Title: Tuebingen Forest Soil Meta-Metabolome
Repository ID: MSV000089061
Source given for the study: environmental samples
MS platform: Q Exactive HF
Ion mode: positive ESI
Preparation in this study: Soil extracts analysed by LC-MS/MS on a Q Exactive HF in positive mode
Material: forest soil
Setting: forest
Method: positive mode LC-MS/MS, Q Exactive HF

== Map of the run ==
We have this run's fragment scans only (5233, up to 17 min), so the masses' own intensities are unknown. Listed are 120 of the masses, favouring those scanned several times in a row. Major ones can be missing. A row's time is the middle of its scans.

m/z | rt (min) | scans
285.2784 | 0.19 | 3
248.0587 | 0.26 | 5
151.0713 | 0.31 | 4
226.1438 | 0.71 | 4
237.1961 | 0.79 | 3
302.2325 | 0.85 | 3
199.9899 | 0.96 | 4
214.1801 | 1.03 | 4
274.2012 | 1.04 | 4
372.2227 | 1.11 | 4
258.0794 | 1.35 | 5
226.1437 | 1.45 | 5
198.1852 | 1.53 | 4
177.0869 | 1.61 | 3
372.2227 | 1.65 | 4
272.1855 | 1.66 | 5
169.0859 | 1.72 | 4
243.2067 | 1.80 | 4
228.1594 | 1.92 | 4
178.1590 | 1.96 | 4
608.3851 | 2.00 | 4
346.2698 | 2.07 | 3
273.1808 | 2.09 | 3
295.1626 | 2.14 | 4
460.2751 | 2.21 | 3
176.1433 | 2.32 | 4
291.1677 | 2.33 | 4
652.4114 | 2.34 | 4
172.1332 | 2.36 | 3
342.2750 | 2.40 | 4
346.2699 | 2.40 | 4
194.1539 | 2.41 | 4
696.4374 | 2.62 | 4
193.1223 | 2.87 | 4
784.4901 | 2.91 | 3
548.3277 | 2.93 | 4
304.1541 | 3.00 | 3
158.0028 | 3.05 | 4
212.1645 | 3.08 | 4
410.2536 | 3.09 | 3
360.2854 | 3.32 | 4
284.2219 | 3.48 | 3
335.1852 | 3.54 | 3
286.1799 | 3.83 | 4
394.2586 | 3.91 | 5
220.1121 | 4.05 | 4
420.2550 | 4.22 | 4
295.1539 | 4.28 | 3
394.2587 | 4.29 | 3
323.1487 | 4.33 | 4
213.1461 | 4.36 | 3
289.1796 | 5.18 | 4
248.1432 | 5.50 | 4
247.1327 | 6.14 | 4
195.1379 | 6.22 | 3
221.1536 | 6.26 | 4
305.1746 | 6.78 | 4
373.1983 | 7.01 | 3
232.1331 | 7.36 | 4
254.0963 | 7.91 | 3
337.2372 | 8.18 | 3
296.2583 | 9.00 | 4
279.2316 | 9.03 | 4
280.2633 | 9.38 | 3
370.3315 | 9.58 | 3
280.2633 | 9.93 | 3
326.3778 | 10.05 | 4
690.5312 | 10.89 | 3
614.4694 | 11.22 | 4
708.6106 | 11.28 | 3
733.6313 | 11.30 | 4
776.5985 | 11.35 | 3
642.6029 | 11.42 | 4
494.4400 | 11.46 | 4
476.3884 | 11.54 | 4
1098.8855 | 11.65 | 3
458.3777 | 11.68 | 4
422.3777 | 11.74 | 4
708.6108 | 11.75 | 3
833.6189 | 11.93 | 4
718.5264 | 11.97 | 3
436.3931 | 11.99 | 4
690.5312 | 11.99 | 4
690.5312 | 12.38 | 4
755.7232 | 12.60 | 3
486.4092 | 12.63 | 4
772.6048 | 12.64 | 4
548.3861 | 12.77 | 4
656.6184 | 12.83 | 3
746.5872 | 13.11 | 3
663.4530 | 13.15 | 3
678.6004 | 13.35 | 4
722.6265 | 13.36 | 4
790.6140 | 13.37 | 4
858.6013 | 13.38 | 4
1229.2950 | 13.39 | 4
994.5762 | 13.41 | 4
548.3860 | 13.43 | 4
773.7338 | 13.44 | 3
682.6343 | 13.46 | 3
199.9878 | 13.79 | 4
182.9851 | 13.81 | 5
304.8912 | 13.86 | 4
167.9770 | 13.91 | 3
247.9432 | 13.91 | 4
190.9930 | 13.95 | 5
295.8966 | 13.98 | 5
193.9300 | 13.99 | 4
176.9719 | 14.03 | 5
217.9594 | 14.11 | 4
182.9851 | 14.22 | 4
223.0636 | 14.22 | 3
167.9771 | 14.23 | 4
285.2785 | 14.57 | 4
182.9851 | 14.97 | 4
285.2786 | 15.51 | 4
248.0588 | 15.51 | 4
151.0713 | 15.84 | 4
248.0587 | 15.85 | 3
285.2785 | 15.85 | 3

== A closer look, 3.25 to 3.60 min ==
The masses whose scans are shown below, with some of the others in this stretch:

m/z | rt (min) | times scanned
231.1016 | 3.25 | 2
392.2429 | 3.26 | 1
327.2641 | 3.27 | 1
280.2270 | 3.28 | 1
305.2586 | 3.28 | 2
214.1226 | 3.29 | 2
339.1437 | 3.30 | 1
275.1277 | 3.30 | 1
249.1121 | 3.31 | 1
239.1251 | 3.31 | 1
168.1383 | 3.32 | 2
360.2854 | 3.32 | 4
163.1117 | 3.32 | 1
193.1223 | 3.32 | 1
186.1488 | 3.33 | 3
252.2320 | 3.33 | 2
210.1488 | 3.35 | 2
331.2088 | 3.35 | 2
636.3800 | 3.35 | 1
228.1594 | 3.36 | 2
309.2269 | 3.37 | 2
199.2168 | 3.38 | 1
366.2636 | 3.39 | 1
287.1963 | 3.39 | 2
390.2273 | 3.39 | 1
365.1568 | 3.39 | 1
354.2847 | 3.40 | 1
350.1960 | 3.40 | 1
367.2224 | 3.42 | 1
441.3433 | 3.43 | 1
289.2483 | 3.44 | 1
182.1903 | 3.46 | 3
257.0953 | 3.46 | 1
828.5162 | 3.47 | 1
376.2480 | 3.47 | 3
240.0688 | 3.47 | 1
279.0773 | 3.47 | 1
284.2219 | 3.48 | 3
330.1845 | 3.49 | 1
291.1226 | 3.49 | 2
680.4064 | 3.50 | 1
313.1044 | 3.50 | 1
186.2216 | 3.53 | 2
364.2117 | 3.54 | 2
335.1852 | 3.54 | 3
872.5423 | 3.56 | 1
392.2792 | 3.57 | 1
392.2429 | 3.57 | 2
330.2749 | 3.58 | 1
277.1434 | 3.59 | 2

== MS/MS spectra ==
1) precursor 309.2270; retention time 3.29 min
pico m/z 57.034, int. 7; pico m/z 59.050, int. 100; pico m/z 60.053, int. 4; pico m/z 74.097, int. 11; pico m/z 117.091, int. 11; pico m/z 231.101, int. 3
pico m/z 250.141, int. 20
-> Likely formula C15H32O6 ([M+H]+, ion C15H33O6+). Confidence 0.92. Likely class: Organooxygen compounds.
Chance of each structure for C15H32O6 [M+H]+: PPG (5), CC(O)COC(C)COC(C)COC(C)COC(C)CO (0.28) | CC(O)COCC(C)OC(C)COCC(C)OC(C)CO (0.08) | CC(O)COC(C)COCC(C)OCC(C)OCC(C)O (0.04) | OCCCOCCCOCCCOCCCOCCCO (0.03) | not listed (0.57)
Peaks: m/z 57.034 C3H5O+ | m/z 59.050 C3H7O+ | m/z 117.091 C6H13O2+

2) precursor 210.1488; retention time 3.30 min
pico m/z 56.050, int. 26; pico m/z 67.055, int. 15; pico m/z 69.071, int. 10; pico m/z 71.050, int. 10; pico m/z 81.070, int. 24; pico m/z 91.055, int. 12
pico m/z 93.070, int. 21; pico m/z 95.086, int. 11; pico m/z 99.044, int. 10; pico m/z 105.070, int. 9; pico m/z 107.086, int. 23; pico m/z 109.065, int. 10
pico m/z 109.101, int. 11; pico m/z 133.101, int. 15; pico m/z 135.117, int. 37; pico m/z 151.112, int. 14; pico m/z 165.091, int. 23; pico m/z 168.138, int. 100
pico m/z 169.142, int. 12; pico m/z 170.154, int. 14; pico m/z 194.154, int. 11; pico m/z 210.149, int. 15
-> Composition C12H20NO2+; not identified further. Confidence 0.96.
Peaks: m/z 56.050 C3H6N+ | m/z 67.055 C5H7+ | m/z 69.071 C5H9+ | m/z 71.050 C4H7O+ | m/z 81.070 C6H9+ | m/z 91.055 C7H7+ | m/z 93.070 C7H9+ | m/z 95.086 C7H11+ | m/z 99.044 C5H7O2+ | m/z 105.070 C8H9+ | m/z 107.086 C8H11+ | m/z 109.065 C7H9O+ | m/z 109.101 C8H13+ | m/z 135.117 C10H15+ (loss of C2H5NO2) | m/z 151.112 C10H15O+ (loss of C2H5NO) | m/z 165.091 C10H13O2+ (loss of C2H7N) | m/z 168.138 C10H18NO+ (loss of C2H2O) | m/z 210.149 C12H20NO2+ precursor

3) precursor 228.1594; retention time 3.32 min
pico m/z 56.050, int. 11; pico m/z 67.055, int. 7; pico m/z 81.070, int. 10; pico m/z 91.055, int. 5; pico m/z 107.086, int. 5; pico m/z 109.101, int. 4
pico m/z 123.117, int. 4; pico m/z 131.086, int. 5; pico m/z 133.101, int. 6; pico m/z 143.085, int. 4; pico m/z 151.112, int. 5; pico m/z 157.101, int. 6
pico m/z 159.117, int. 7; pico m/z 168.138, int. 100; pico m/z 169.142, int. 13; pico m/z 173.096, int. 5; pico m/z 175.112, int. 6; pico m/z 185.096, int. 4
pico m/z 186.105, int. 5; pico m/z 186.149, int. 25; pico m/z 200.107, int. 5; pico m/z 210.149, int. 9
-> Likely formula C12H21NO3 ([M+H]+, ion C12H22NO3+). Confidence 0.81.
Peaks: m/z 56.050 C3H6N+ | m/z 67.055 C5H7+ | m/z 81.070 C6H9+ | m/z 91.055 C7H7+ | m/z 107.086 C8H11+ | m/z 109.101 C8H13+ | m/z 123.117 C9H15+ | m/z 143.085 C11H11+ | m/z 151.112 C10H15O+ (loss of C2H7NO2) | m/z 157.101 C12H13+ | m/z 168.138 C10H18NO+ (loss of C2H4O2) | m/z 175.112 C12H15O+ (loss of 2 H2O + NH3) | m/z 186.149 C10H20NO2+ (loss of C2H2O) | m/z 210.149 C12H20NO2+ (loss of H2O)

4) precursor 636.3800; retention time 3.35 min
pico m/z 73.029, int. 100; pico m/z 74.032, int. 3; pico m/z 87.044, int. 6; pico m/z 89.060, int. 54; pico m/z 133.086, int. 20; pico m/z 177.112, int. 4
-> Likely formula C27H54O15 ([M+NH4]+, ion C27H58NO15+). Confidence 0.98. Likely class: Carboxylic acids and derivatives.
Chance of each structure for C27H54O15 [M+NH4]+: O=C(O)CCOCCOCCOCCOCCOCCOCCOCCOCCOCCOCCOCCOCCO (0.16) | O=COCCOCCOCCOCCOCCOCCOCCOCCOCCOCCOCCOCCOCCO (in silico) (0.11) | COC(=O)COCCOCCOCCOCCOCCOCCOCCOCCOCCOCCOCCOCCO (0.07) | not listed (0.66)
Peaks: m/z 73.029 C3H5O2+ | m/z 87.044 C4H7O2+ | m/z 89.060 C4H9O2+ | m/z 177.112 C8H17O4+

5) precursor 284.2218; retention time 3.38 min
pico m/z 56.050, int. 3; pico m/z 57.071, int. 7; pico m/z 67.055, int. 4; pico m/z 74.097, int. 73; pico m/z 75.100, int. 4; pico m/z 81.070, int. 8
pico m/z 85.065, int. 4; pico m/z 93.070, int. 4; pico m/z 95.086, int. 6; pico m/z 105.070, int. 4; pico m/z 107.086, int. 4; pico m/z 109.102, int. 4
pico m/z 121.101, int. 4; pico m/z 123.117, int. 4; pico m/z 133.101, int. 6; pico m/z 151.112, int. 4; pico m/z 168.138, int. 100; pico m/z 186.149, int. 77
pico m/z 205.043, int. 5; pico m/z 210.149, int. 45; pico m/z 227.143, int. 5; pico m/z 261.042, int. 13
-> Composition C16H30NO3+; not identified further. Confidence 0.93.
Peaks: m/z 57.071 C4H9+ | m/z 74.097 C4H12N+ | m/z 81.070 C6H9+ | m/z 85.065 C5H9O+ | m/z 95.086 C7H11+ | m/z 107.086 C8H11+ | m/z 109.102 C8H13+ | m/z 151.112 C10H15O+ | m/z 168.138 C10H18NO+ | m/z 186.149 C10H20NO2+ (loss of C6H10O) | m/z 210.149 C12H20NO2+ (loss of C4H10O)

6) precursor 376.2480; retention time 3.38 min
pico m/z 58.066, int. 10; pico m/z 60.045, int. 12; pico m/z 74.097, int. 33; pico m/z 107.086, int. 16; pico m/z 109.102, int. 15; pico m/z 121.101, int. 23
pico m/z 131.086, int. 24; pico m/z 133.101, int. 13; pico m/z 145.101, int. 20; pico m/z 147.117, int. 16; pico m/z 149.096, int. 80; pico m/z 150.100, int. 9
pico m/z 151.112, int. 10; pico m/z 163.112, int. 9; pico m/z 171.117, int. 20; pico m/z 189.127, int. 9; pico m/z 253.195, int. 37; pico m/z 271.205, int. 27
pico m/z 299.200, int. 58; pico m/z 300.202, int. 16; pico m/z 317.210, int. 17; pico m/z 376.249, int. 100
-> Composition C22H34NO4+; not identified further. Confidence 0.99. Likely class: Prenol lipids.
Peaks: m/z 58.066 C3H8N+ | m/z 60.045 C2H6NO+ | m/z 74.097 C4H12N+ | m/z 107.086 C8H11+ | m/z 109.102 C8H13+ | m/z 149.096 C10H13O+ | m/z 151.112 C10H15O+ | m/z 163.112 C11H15O+ | m/z 171.117 C13H15+ | m/z 189.127 C13H17O+ | m/z 253.195 C19H25+ | m/z 271.205 C19H27O+ | m/z 299.200 C20H27O2+ (loss of C2H7NO2) | m/z 376.249 C22H34NO4+ precursor

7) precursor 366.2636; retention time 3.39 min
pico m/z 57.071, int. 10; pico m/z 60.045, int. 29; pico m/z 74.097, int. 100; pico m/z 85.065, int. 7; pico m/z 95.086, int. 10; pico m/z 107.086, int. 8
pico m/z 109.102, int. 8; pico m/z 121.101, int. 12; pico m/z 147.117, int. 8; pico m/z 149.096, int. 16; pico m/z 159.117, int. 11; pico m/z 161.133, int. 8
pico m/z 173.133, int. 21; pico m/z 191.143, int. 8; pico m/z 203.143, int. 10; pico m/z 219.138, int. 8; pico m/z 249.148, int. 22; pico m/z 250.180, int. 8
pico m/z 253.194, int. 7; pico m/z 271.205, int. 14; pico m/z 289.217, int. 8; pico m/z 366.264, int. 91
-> Composition C21H36NO4+; not identified further. Confidence 0.99.
Peaks: m/z 57.071 C4H9+ | m/z 85.065 C5H9O+ | m/z 95.086 C7H11+ | m/z 107.086 C8H11+ | m/z 109.102 C8H13+ | m/z 149.096 C10H13O+ | m/z 161.133 C12H17+ | m/z 173.133 C13H17+ | m/z 191.143 C13H19O+ | m/z 203.143 C14H19O+ | m/z 219.138 C14H19O2+ | m/z 249.148 C15H21O3+ | m/z 250.180 C15H24NO2+ | m/z 289.217 C19H29O2+ (loss of C2H7NO2) | m/z 366.264 C21H36NO4+ precursor

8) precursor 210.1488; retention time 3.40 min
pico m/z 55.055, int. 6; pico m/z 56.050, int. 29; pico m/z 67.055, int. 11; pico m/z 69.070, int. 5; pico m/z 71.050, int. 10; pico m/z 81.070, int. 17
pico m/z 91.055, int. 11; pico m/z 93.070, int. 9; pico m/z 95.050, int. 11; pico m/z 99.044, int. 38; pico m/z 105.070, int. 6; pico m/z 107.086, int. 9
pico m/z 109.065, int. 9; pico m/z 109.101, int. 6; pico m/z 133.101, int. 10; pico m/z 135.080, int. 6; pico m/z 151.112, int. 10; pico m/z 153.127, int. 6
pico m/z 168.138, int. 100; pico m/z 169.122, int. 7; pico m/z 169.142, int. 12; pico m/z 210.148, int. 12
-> Composition C12H20NO2+; not identified further. Confidence 0.96.
Peaks: m/z 55.055 C4H7+ | m/z 56.050 C3H6N+ | m/z 67.055 C5H7+ | m/z 69.070 C5H9+ | m/z 71.050 C4H7O+ | m/z 81.070 C6H9+ | m/z 91.055 C7H7+ | m/z 93.070 C7H9+ | m/z 95.050 C6H7O+ | m/z 99.044 C5H7O2+ | m/z 105.070 C8H9+ | m/z 107.086 C8H11+ | m/z 109.065 C7H9O+ | m/z 109.101 C8H13+ | m/z 135.080 C9H11O+ (loss of C3H9NO) | m/z 151.112 C10H15O+ (loss of C2H5NO) | m/z 153.127 C10H17O+ (loss of C2H3NO) | m/z 168.138 C10H18NO+ (loss of C2H2O) | m/z 169.122 C10H17O2+ (loss of C2H3N) | m/z 210.148 C12H20NO2+ precursor

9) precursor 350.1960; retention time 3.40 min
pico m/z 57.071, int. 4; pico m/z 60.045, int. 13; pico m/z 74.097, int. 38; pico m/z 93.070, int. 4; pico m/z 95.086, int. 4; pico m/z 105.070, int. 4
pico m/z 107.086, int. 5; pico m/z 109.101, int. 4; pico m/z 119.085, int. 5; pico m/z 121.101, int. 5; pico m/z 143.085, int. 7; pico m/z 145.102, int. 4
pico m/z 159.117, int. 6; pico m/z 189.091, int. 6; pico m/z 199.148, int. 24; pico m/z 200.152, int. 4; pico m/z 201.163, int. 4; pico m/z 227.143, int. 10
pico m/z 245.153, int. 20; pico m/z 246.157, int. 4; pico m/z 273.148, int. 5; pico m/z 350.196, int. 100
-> Tentative composition C19H28NO5+. Confidence 0.84.
Peaks: m/z 57.071 C4H9+ | m/z 60.045 C2H6NO+ | m/z 74.097 C4H12N+ | m/z 93.070 C7H9+ | m/z 95.086 C7H11+ | m/z 105.070 C8H9+ | m/z 107.086 C8H11+ | m/z 109.101 C8H13+ | m/z 119.085 C9H11+ | m/z 143.085 C11H11+ | m/z 189.091 C12H13O2+ | m/z 199.148 C15H19+ | m/z 201.163 C15H21+ | m/z 227.143 C16H19O+ | m/z 245.153 C16H21O2+ | m/z 273.148 C17H21O3+ (loss of C2H7NO2) | m/z 350.196 C19H28NO5+ precursor

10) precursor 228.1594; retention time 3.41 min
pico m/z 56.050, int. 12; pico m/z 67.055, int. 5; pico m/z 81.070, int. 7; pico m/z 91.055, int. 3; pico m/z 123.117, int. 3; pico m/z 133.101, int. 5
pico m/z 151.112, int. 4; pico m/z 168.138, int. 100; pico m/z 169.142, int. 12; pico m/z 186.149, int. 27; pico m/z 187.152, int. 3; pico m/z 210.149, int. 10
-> Likely formula C12H21NO3 ([M+H]+, ion C12H22NO3+). Confidence 0.83.
Peaks: m/z 56.050 C3H6N+ | m/z 67.055 C5H7+ | m/z 81.070 C6H9+ | m/z 168.138 C10H18NO+ (loss of C2H4O2) | m/z 186.149 C10H20NO2+ (loss of C2H2O) | m/z 210.149 C12H20NO2+ (loss of H2O)

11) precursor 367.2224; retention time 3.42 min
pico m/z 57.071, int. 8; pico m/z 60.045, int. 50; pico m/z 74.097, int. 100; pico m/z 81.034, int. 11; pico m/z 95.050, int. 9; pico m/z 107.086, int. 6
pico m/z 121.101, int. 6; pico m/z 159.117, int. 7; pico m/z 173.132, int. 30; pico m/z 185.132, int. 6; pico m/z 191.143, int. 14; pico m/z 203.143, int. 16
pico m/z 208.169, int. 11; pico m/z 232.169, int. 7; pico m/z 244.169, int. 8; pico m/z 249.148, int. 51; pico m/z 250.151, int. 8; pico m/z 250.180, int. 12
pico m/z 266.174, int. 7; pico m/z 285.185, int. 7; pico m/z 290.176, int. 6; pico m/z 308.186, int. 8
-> Tentative composition C19H31N2O5+. This ion alone may not settle the call. Confidence 0.77.
Peaks: m/z 57.071 C4H9+ | m/z 60.045 C2H6NO+ | m/z 74.097 C4H12N+ | m/z 81.034 C5H5O+ | m/z 95.050 C6H7O+ | m/z 107.086 C8H11+ | m/z 173.132 C13H17+ | m/z 185.132 C14H17+ | m/z 191.143 C13H19O+ | m/z 203.143 C14H19O+ | m/z 208.169 C13H22NO+ | m/z 244.169 C16H22NO+ | m/z 249.148 C15H21O3+ | m/z 250.180 C15H24NO2+ | m/z 290.176 C17H24NO3+ (loss of C2H7NO2) | m/z 308.186 C17H26NO4+ (loss of C2H5NO)

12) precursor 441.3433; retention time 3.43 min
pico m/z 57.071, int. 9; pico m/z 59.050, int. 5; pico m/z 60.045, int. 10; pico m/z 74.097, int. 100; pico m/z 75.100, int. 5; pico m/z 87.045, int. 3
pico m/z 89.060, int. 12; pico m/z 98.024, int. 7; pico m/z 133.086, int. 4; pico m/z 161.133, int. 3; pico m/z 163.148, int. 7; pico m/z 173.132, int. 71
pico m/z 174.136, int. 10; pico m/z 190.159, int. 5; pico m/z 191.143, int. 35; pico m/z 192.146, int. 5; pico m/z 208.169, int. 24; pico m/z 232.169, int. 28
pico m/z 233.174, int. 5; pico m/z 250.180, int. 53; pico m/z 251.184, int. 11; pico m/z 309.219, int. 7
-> Ranked ion formulas (unconfirmed): C23H45N4O4+, score 0.36. By mass alone: 173.132 C13H17+, 163.148 C12H19+, 98.024 C4H4NO2+, 89.060 C4H9O2+, 74.097 C4H12N+.

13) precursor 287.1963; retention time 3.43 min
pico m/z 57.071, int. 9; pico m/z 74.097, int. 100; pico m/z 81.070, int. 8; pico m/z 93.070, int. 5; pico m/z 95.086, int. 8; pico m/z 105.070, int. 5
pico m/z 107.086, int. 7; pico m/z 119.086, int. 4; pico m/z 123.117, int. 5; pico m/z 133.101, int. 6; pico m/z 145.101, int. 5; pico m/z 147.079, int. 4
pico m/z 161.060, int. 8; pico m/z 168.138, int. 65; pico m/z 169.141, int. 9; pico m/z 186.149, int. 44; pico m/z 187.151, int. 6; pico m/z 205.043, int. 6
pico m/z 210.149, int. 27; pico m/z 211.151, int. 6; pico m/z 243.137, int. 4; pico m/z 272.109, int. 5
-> Tentative composition C14H27N2O4+. Confidence 0.65.
Peaks: m/z 57.071 C4H9+ | m/z 74.097 C4H12N+ | m/z 81.070 C6H9+ | m/z 93.070 C7H9+ | m/z 95.086 C7H11+ | m/z 105.070 C8H9+ | m/z 107.086 C8H11+ | m/z 119.086 C9H11+ | m/z 123.117 C9H15+ | m/z 168.138 C10H18NO+ | m/z 186.149 C10H20NO2+ | m/z 210.149 C12H20NO2+ (loss of C2H7NO2)

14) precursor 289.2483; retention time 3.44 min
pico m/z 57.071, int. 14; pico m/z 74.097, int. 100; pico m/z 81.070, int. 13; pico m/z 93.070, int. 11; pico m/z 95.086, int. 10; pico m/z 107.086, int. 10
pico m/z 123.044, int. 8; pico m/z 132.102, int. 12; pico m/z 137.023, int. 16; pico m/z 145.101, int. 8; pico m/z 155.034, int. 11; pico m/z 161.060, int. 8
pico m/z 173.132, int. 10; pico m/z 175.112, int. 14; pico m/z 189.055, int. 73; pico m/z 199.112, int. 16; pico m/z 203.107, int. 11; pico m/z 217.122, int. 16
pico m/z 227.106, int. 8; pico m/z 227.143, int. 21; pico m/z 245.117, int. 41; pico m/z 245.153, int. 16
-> Tentative composition C15H33N2O3+. This ion alone may not settle the call. Much of the strong signal is not assigned to this ion.

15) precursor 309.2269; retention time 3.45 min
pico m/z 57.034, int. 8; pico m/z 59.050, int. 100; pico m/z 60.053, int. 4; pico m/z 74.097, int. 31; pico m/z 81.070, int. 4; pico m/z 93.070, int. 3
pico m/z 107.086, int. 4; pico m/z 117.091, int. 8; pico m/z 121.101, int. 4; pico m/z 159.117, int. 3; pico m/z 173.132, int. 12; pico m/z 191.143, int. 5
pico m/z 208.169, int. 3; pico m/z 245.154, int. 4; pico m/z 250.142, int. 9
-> Likely formula C15H32O6 ([M+H]+, ion C15H33O6+). Confidence 0.98.
Peaks: m/z 57.034 C3H5O+ | m/z 59.050 C3H7O+ | m/z 107.086 C8H11+ | m/z 117.091 C6H13O2+ | m/z 191.143 C13H19O+

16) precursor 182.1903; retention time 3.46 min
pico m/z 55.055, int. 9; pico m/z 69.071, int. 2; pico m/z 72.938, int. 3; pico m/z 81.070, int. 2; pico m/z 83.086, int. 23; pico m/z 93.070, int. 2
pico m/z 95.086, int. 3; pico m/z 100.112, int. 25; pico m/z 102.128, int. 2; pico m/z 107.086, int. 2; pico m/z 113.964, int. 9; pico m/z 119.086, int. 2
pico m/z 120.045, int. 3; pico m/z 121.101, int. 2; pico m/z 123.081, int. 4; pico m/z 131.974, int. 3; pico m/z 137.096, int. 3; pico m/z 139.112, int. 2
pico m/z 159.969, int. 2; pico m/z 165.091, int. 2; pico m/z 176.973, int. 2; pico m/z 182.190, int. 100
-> Composition C12H24N+; not identified further. Confidence 1.00. Likely class: Organonitrogen compounds.
Peaks: m/z 55.055 C4H7+ | m/z 69.071 C5H9+ | m/z 81.070 C6H9+ | m/z 83.086 C6H11+ (loss of C6H13N) | m/z 93.070 C7H9+ | m/z 95.086 C7H11+ (loss of C5H13N) | m/z 100.112 C6H14N+ (loss of C6H10) | m/z 102.128 C6H16N+ (loss of C6H8) | m/z 182.190 C12H24N+ precursor

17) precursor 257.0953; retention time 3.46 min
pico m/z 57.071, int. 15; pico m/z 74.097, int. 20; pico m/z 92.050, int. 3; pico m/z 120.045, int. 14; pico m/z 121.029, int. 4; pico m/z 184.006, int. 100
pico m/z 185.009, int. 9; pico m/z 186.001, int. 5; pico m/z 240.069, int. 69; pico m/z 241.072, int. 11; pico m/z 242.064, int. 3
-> Likely formula C11H16N2O3S ([M+H]+, ion C11H17N2O3S+). Confidence 0.99. Likely class: Benzene and substituted derivatives.
Peaks: m/z 57.071 C4H9+ | m/z 74.097 C4H12N+ | m/z 120.045 C7H6NO+ | m/z 121.029 C7H5O2+ | m/z 184.006 C7H6NO3S+ (loss of C4H11N) | m/z 240.069 C11H14NO3S+ (loss of NH3)

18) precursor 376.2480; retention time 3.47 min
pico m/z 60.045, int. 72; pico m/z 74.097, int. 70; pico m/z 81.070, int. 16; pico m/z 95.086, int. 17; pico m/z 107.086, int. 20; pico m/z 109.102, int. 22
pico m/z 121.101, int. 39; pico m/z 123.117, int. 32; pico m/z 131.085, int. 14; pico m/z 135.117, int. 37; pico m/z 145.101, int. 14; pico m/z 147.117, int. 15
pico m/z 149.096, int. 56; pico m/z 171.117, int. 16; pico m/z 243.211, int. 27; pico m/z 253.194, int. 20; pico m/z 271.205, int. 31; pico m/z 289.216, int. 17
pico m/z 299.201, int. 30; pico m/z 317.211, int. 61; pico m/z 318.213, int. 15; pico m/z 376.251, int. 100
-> Composition C22H34NO4+; not identified further. Confidence 0.99.
Peaks: m/z 60.045 C2H6NO+ | m/z 74.097 C4H12N+ | m/z 81.070 C6H9+ | m/z 95.086 C7H11+ | m/z 107.086 C8H11+ | m/z 109.102 C8H13+ | m/z 123.117 C9H15+ | m/z 135.117 C10H15+ | m/z 149.096 C10H13O+ | m/z 171.117 C13H15+ | m/z 243.211 C18H27+ | m/z 271.205 C19H27O+ | m/z 289.216 C19H29O2+ (loss of C3H5NO2) | m/z 299.201 C20H27O2+ (loss of C2H7NO2) | m/z 317.211 C20H29O3+ (loss of C2H5NO) | m/z 376.251 C22H34NO4+ precursor

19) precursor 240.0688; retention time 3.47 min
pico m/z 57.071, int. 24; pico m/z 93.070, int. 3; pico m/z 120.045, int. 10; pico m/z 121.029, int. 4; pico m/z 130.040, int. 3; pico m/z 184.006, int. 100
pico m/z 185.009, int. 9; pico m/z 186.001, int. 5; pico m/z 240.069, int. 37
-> Comes out with scan 17, and together they fit one molecule, C11H16N2O3S, as [M+H]+ there and [M+H-NH3]+ here. That would make the ion C11H14NO3S+.
Peaks: m/z 57.071 C4H9+ | m/z 120.045 C7H6NO+ | m/z 121.029 C7H5O2+ | m/z 184.006 C7H6NO3S+ (loss of C4H8) | m/z 240.069 C11H14NO3S+ precursor

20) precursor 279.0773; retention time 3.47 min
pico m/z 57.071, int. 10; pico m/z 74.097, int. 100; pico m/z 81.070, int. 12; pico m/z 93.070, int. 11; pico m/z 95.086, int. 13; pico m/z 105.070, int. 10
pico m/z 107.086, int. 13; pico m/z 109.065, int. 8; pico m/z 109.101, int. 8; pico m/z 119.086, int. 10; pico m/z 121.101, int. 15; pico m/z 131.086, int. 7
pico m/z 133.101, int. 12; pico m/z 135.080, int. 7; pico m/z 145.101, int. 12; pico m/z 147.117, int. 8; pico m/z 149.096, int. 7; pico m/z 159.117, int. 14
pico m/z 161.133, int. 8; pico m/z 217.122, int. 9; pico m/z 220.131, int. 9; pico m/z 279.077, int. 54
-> Appears at about the same time as scan 17, and together they fit one molecule, C11H16N2O3S, as [M+H]+ there and [M+Na]+ here. That would make the ion C11H16N2NaO3S+.
Peaks: m/z 57.071 C4H9+ | m/z 74.097 C4H12N+ | m/z 81.070 C6H9+ | m/z 93.070 C7H9+ | m/z 95.086 C7H11+ | m/z 105.070 C8H9+ | m/z 107.086 C8H11+ | m/z 109.065 C7H9O+ | m/z 109.101 C8H13+ | m/z 119.086 C9H11+ | m/z 135.080 C9H11O+ | m/z 149.096 C10H13O+ | m/z 279.077 C11H16N2NaO3S+ precursor

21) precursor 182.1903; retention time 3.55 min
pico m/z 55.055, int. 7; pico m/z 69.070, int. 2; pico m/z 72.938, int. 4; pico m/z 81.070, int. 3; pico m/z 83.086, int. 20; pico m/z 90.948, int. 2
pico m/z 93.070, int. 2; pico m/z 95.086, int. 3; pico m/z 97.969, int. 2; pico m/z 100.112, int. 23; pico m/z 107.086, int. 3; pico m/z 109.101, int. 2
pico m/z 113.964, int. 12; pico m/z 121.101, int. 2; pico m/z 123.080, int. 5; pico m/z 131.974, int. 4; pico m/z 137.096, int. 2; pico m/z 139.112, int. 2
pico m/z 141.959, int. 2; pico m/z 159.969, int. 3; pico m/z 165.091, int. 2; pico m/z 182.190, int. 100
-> Composition C12H24N+; not identified further. Confidence 1.00. Likely class: Organonitrogen compounds.
Peaks: m/z 55.055 C4H7+ | m/z 69.070 C5H9+ | m/z 81.070 C6H9+ | m/z 83.086 C6H11+ (loss of C6H13N) | m/z 93.070 C7H9+ | m/z 95.086 C7H11+ (loss of C5H13N) | m/z 100.112 C6H14N+ (loss of C6H10) | m/z 109.101 C8H13+ (loss of C4H11N) | m/z 182.190 C12H24N+ precursor

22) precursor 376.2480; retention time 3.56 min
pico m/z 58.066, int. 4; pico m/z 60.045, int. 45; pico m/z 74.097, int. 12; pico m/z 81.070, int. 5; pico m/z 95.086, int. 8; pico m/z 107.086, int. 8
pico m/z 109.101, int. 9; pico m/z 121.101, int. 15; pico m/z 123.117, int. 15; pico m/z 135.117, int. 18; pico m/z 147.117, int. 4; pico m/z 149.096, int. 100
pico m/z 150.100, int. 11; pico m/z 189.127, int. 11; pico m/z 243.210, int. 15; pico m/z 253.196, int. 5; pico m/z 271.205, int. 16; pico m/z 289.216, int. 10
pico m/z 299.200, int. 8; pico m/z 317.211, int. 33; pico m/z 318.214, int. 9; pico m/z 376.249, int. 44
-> Composition C22H34NO4+; not identified further. Confidence 0.99.
Peaks: m/z 58.066 C3H8N+ | m/z 60.045 C2H6NO+ | m/z 74.097 C4H12N+ | m/z 81.070 C6H9+ | m/z 95.086 C7H11+ | m/z 107.086 C8H11+ | m/z 109.101 C8H13+ | m/z 123.117 C9H15+ | m/z 135.117 C10H15+ | m/z 149.096 C10H13O+ | m/z 189.127 C13H17O+ | m/z 243.210 C18H27+ | m/z 253.196 C19H25+ | m/z 271.205 C19H27O+ | m/z 289.216 C19H29O2+ (loss of C3H5NO2) | m/z 299.200 C20H27O2+ (loss of C2H7NO2) | m/z 317.211 C20H29O3+ (loss of C2H5NO) | m/z 376.249 C22H34NO4+ precursor

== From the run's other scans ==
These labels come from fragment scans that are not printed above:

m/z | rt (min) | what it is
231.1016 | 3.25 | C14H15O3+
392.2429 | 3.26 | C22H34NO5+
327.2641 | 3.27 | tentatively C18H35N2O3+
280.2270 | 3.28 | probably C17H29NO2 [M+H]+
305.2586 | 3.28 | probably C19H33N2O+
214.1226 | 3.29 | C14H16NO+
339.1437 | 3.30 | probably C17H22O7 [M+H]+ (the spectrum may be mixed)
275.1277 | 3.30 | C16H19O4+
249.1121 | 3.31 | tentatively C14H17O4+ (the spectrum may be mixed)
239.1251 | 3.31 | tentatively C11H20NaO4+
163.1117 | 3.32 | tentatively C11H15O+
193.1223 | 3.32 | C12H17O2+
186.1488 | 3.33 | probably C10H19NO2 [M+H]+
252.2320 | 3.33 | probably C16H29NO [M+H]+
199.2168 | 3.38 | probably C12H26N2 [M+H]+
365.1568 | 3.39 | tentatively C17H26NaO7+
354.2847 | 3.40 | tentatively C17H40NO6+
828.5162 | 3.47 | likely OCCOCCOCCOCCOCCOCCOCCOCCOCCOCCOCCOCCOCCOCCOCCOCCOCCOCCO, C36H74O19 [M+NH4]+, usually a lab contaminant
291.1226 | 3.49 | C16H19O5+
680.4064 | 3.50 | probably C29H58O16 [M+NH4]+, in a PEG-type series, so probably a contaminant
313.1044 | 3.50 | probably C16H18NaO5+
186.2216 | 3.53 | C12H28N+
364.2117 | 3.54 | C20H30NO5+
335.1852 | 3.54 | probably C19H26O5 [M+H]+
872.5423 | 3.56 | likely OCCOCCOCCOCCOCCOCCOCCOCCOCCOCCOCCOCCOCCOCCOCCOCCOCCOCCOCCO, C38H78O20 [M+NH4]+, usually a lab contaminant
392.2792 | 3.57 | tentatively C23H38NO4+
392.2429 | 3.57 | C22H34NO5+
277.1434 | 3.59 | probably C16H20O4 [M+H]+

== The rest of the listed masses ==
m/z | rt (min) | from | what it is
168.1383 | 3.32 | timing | probably [M+H-H2O]+ of the molecule that gives 186.1488 (C10H19NO2)
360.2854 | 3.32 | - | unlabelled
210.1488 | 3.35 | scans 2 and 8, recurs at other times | C12H20NO2+ (perhaps background, or a peak's tail)
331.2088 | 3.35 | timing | probably [M+Na]+ of the molecule that gives 309.2269 (C15H32O6)
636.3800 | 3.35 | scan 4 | probably C27H54O15 [M+NH4]+, in a PEG-type series, so probably a contaminant
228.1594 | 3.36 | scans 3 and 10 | probably C12H21NO3 [M+H]+
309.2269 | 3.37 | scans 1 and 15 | probably C15H32O6 [M+H]+
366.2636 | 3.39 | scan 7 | C21H36NO4+
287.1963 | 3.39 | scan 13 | tentatively C14H27N2O4+
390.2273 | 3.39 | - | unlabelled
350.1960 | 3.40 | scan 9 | tentatively C19H28NO5+
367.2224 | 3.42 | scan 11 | tentatively C19H31N2O5+
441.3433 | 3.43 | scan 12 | unlabelled
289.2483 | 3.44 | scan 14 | tentatively C15H33N2O3+ (the spectrum may be mixed)
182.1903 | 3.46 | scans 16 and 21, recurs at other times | C12H24N+ (perhaps background, or a peak's tail)
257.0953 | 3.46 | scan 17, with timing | probably [M+NH4]+ of the molecule that gives 240.0688 (C11H13NO3S)
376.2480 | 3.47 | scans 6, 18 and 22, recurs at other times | C22H34NO4+ (perhaps background, or a peak's tail)
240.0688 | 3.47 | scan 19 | probably C11H13NO3S [M+H]+
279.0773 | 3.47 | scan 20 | probably C11H16N2O3S [M+Na]+
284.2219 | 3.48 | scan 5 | C16H30NO3+
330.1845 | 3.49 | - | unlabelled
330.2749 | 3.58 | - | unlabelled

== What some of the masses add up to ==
- At 3.33 min, 2 masses probably come from one molecule, C10H19NO2: 186.1488 [M+H]+ and 168.1383 [M+H-H2O]+.
- At 3.37 min, 2 masses probably come from one molecule, C15H32O6: 309.2269 [M+H]+ and 331.2088 [M+Na]+.
- At 3.47 min, 2 masses probably come from one molecule, C11H13NO3S: 240.0688 [M+H]+ and 257.0953 [M+NH4]+.